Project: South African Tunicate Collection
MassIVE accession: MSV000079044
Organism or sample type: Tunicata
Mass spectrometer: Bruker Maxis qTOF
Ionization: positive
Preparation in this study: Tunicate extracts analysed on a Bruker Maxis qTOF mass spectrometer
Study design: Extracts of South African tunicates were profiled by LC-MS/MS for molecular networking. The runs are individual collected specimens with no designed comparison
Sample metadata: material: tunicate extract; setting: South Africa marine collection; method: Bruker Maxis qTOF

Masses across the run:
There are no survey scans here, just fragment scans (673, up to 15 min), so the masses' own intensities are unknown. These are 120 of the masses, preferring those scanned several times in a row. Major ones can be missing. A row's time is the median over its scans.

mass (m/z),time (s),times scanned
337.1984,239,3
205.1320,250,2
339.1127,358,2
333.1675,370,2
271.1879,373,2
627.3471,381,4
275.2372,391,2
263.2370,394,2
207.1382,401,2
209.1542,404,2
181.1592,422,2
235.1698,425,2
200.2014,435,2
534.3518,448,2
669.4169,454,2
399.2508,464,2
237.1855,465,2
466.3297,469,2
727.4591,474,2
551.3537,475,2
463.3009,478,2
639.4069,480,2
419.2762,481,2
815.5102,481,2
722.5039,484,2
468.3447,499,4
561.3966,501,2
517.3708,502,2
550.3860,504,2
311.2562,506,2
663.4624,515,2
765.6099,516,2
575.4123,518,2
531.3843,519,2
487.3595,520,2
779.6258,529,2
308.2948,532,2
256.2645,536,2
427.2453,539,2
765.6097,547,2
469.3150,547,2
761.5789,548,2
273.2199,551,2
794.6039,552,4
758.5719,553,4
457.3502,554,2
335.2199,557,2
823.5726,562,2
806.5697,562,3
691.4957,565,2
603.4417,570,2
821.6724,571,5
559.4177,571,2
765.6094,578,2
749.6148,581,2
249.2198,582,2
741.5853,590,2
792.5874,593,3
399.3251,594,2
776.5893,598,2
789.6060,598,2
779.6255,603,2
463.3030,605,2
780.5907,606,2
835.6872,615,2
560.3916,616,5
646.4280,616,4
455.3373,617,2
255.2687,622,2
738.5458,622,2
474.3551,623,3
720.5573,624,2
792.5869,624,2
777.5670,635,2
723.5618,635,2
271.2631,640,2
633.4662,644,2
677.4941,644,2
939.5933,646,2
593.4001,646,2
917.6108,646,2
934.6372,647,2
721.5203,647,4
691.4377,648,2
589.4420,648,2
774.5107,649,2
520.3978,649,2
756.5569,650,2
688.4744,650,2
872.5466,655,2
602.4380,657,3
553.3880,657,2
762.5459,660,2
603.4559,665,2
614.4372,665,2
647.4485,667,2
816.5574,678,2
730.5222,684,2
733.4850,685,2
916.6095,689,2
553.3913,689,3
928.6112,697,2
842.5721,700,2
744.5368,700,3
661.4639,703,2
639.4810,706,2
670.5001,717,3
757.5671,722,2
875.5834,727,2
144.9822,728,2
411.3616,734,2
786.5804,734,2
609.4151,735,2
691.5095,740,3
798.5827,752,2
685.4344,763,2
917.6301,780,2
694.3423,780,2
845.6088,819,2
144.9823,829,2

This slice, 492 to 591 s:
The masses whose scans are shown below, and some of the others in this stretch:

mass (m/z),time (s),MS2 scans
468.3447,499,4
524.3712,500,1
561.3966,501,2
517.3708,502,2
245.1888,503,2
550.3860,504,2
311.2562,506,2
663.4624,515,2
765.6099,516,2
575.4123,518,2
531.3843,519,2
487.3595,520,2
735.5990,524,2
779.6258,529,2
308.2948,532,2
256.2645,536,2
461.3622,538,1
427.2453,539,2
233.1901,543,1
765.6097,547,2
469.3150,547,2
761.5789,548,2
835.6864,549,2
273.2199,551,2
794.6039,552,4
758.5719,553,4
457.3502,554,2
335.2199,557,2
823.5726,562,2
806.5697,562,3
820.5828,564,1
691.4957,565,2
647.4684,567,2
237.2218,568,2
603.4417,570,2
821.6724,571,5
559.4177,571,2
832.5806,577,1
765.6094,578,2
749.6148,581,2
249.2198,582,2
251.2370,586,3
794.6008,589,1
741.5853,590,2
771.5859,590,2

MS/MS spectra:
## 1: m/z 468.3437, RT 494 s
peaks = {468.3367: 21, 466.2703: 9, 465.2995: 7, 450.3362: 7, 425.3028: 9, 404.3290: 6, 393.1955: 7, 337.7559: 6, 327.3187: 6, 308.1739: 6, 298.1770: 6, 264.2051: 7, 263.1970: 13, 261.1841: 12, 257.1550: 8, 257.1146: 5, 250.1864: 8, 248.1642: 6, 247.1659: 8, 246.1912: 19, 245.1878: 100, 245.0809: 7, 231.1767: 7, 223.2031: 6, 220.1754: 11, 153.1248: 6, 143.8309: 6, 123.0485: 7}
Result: Ion formula probably C30H46NO3+. This scan alone may not settle the call.

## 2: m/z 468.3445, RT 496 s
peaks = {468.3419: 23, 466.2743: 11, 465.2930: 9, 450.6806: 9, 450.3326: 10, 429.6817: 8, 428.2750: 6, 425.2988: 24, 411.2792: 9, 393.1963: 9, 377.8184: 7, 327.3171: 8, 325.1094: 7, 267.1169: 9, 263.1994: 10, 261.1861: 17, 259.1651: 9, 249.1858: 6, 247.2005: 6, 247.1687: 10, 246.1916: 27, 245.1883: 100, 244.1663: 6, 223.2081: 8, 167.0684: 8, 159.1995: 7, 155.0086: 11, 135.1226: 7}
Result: Ion formula probably C30H46NO3+. This scan alone may not settle the call.

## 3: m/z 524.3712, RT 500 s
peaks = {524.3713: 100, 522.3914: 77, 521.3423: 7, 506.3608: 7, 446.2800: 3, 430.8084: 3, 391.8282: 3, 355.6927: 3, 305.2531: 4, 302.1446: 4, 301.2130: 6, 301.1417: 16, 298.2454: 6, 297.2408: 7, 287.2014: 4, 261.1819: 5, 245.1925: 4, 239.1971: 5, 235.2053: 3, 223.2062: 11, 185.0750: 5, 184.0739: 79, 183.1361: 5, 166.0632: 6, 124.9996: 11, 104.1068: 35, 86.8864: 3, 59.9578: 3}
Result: [M+H]+ of LPC 18:0, C26H54NO7P (rule-based lipid annotation). The spectrum gives chain length, not branching or attachment site.
Assigned peaks:
  524.3713: precursor
  506.3608: C26H53NO6P+ loss of H2O
  301.1417: C11H26O7P+
  297.2408: C18H33O3+
  287.2014: C19H27O2+
  245.1925: C17H25O+
  223.2062: C15H27O+
  166.0632: C5H13NO3P+
  124.9996: C2H6O4P+
  104.1068: C5H14NO+

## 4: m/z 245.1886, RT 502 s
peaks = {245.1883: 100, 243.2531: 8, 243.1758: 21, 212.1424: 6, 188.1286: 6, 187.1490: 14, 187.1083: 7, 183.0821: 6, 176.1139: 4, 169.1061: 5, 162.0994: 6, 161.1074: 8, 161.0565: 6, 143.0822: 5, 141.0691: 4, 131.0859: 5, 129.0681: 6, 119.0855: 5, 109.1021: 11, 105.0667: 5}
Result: Ion formula probably C17H25O+. This scan alone may not settle the call.

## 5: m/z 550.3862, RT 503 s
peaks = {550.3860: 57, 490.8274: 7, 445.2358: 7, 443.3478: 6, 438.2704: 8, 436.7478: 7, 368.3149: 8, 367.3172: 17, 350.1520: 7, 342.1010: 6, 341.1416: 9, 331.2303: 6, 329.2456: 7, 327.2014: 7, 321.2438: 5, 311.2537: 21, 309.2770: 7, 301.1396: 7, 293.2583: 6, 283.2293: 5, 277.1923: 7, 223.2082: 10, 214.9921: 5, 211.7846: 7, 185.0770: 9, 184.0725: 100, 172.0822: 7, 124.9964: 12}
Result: Level 3: LPC 20:1 | C28H56NO7P | [M+H]+. The chain is known only by its carbons and double bonds.
Assigned peaks:
  550.3860: precursor
  368.3149: C22H42NO3+
  309.2770: C20H37O2+
  301.1396: C11H26O7P+
  277.1923: C14H30O3P+

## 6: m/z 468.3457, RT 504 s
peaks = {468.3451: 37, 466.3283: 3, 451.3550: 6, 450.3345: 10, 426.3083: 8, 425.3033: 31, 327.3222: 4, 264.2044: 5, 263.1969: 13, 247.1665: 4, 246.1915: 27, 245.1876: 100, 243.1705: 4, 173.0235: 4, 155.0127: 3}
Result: Ion formula probably C30H46NO3+. This scan alone may not settle the call.

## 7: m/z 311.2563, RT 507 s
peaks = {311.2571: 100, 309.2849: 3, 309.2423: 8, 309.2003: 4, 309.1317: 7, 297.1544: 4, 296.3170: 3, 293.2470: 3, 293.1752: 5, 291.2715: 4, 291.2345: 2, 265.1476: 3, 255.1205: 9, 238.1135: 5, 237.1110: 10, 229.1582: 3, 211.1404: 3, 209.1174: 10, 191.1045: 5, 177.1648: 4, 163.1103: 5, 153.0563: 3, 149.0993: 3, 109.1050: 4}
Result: Ion formula probably C19H35O3+. Possibly formed in the source.

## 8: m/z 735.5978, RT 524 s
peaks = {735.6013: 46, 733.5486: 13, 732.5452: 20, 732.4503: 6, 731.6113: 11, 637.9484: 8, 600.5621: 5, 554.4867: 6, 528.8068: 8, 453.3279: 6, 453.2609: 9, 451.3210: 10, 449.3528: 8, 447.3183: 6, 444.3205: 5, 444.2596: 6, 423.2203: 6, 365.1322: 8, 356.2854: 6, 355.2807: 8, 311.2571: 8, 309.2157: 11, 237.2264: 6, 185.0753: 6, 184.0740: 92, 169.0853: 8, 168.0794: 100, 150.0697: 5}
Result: Likely the lipid PC O-32:1 (C40H80NO7P, [M+NH4]+).
Assigned peaks:
  735.6013: precursor
  451.3210: C23H48O6P+
  449.3528: C23H50N2O4P+
  311.2571: C19H35O3+
  168.0794: C5H15NO3P+

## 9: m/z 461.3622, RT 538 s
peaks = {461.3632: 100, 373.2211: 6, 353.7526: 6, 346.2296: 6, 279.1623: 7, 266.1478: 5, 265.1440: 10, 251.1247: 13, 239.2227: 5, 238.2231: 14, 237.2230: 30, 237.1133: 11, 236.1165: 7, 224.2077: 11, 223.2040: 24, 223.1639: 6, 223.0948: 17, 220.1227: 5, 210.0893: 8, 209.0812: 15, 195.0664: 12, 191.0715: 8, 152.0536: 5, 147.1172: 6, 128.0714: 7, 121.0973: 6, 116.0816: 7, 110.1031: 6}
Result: Ion formula probably C29H49O4+.

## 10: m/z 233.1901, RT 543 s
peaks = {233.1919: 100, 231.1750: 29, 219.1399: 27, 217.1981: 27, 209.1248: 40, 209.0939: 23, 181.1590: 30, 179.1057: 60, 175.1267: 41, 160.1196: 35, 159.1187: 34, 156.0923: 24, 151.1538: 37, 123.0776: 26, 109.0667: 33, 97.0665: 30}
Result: Ion formula probably C16H25O+. This scan alone may not settle the call. Much of the strong signal is not assigned to this ion.

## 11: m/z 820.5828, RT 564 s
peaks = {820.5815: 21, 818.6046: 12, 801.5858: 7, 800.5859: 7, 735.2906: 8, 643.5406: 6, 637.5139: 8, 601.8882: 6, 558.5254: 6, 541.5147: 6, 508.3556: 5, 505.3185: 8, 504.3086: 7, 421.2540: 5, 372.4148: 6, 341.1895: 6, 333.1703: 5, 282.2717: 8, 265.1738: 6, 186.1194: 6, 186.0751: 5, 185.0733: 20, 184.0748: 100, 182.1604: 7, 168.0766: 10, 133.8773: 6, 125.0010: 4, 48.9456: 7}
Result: The ion is C47H83NO8P+. Class: Glycerophospholipids.
Assigned peaks:
  820.5815: precursor
  558.5254: C37H68NO2+
  508.3556: C29H51NO4P+
  504.3086: C25H47NO7P+
  125.0010: C2H6O4P+

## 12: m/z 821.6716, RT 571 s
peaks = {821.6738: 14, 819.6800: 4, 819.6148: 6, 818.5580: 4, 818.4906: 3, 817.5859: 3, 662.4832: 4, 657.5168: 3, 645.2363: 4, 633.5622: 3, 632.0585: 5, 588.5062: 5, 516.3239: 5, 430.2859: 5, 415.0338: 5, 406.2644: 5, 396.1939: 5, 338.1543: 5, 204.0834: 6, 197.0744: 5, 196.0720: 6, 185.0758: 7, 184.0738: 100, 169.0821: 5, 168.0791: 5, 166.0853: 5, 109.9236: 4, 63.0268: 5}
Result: Ion formula probably C45H94N2O8P+.
Assigned peaks:
  821.6738: precursor
  169.0821: C4H13N2O5+
  168.0791: C5H15NO3P+
  166.0853: C9H12NO2+

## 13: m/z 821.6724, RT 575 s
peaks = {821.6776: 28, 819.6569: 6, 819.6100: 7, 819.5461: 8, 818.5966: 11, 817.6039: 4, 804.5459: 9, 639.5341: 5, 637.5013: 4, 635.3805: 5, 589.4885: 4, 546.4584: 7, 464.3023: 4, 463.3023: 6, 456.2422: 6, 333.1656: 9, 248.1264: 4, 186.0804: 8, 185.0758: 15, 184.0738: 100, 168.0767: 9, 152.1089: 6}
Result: C45H94N2O8P+; most likely C45H90NO8P as [M+NH4]+. No structure assigned.
Assigned peaks:
  821.6776: precursor
  639.5341: C35H76O7P+

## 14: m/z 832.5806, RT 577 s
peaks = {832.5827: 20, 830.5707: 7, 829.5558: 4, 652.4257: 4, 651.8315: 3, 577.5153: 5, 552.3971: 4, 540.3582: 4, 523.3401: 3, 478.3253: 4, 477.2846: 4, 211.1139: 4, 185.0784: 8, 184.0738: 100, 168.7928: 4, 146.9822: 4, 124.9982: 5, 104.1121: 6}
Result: C48H83NO8P+; most likely C48H82NO8P as [M+H]+. No structure assigned. Class: Glycerophospholipids.
Assigned peaks:
  832.5827: precursor
  211.1139: C15H15O+

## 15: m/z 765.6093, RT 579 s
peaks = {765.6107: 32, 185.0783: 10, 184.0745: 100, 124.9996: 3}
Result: Tentatively the lipid PC 33:0 (C41H82NO8P, [M+NH4]+).

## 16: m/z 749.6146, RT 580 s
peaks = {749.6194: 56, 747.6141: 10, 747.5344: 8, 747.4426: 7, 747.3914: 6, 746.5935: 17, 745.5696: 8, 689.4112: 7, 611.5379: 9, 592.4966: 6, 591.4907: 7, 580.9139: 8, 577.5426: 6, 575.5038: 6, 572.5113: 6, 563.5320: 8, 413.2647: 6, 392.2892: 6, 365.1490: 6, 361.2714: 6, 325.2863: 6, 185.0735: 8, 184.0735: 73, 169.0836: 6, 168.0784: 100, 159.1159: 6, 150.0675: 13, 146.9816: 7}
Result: Likely the lipid PC O-33:1 (C41H82NO7P, [M+NH4]+).
Assigned peaks:
  749.6194: precursor
  577.5426: C33H74N2O3P+
  563.5320: C32H72N2O3P+
  413.2647: C19H42O7P+
  325.2863: C19H37N2O2+
  168.0784: C5H15NO3P+
  159.1159: C12H15+

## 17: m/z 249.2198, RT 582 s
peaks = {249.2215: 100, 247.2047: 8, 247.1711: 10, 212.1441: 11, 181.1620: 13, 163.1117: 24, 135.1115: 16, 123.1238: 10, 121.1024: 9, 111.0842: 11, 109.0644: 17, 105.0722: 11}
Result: Ion formula probably C15H30NaO+. Another ion of the same compound would help confirm this.

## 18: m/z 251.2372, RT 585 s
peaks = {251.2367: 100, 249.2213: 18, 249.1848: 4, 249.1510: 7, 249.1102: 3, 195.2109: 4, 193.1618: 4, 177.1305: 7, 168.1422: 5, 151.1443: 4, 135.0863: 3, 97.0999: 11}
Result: Ion formula probably C17H31O+.

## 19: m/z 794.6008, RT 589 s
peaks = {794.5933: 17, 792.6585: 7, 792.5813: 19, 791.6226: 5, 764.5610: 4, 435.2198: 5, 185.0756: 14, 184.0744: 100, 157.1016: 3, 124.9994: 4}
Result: Likely the lipid PC O-38:5 (C46H84NO7P, [M+H]+).

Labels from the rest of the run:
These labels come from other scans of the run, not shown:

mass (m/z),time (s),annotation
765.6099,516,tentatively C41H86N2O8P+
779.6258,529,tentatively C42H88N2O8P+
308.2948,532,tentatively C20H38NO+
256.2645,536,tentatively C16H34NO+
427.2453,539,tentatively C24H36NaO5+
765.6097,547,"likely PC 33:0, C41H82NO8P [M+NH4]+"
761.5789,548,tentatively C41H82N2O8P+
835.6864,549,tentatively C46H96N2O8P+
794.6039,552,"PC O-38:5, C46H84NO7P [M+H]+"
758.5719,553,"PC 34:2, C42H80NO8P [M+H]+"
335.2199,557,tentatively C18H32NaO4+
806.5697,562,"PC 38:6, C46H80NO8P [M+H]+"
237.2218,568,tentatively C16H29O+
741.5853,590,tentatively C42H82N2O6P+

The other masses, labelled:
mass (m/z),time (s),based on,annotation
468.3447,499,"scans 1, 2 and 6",tentatively C30H46NO3+
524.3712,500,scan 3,"LPC 18:0, C26H54NO7P [M+H]+"
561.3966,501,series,"probably an ethoxylated polymer, in a series 44.026 Da apart in neutral mass"
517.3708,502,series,"probably an ethoxylated polymer, in a series 44.026 Da apart in neutral mass"
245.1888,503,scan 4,tentatively C17H25O+
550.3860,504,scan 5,"LPC 20:1, C28H56NO7P [M+H]+"
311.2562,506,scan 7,tentatively C19H35O3+
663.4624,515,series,"probably an ethoxylated polymer, in a series 44.026 Da apart in neutral mass"
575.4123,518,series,"probably an ethoxylated polymer, in a series 44.026 Da apart in neutral mass"
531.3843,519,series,"probably an ethoxylated polymer, in a series 44.026 Da apart in neutral mass"
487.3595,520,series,"probably an ethoxylated polymer, in a series 44.026 Da apart in neutral mass"
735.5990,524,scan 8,"likely PC O-32:1, C40H80NO7P [M+NH4]+"
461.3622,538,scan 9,tentatively C29H49O4+
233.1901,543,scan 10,tentatively C16H25O+ (the spectrum may be mixed)
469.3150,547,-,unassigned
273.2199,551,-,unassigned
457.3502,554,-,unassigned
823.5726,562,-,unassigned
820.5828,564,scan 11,C47H83NO8P+
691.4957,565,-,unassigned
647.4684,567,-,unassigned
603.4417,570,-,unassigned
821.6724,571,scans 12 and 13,probably C45H90NO8P [M+NH4]+
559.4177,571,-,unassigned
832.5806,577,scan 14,probably C48H82NO8P [M+H]+
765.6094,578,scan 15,"tentatively PC 33:0, C41H82NO8P [M+NH4]+"
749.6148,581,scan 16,"likely PC O-33:1, C41H82NO7P [M+NH4]+"
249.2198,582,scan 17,tentatively C15H30NaO+
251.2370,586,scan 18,tentatively C17H31O+
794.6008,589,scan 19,"likely PC O-38:5, C46H84NO7P [M+H]+"
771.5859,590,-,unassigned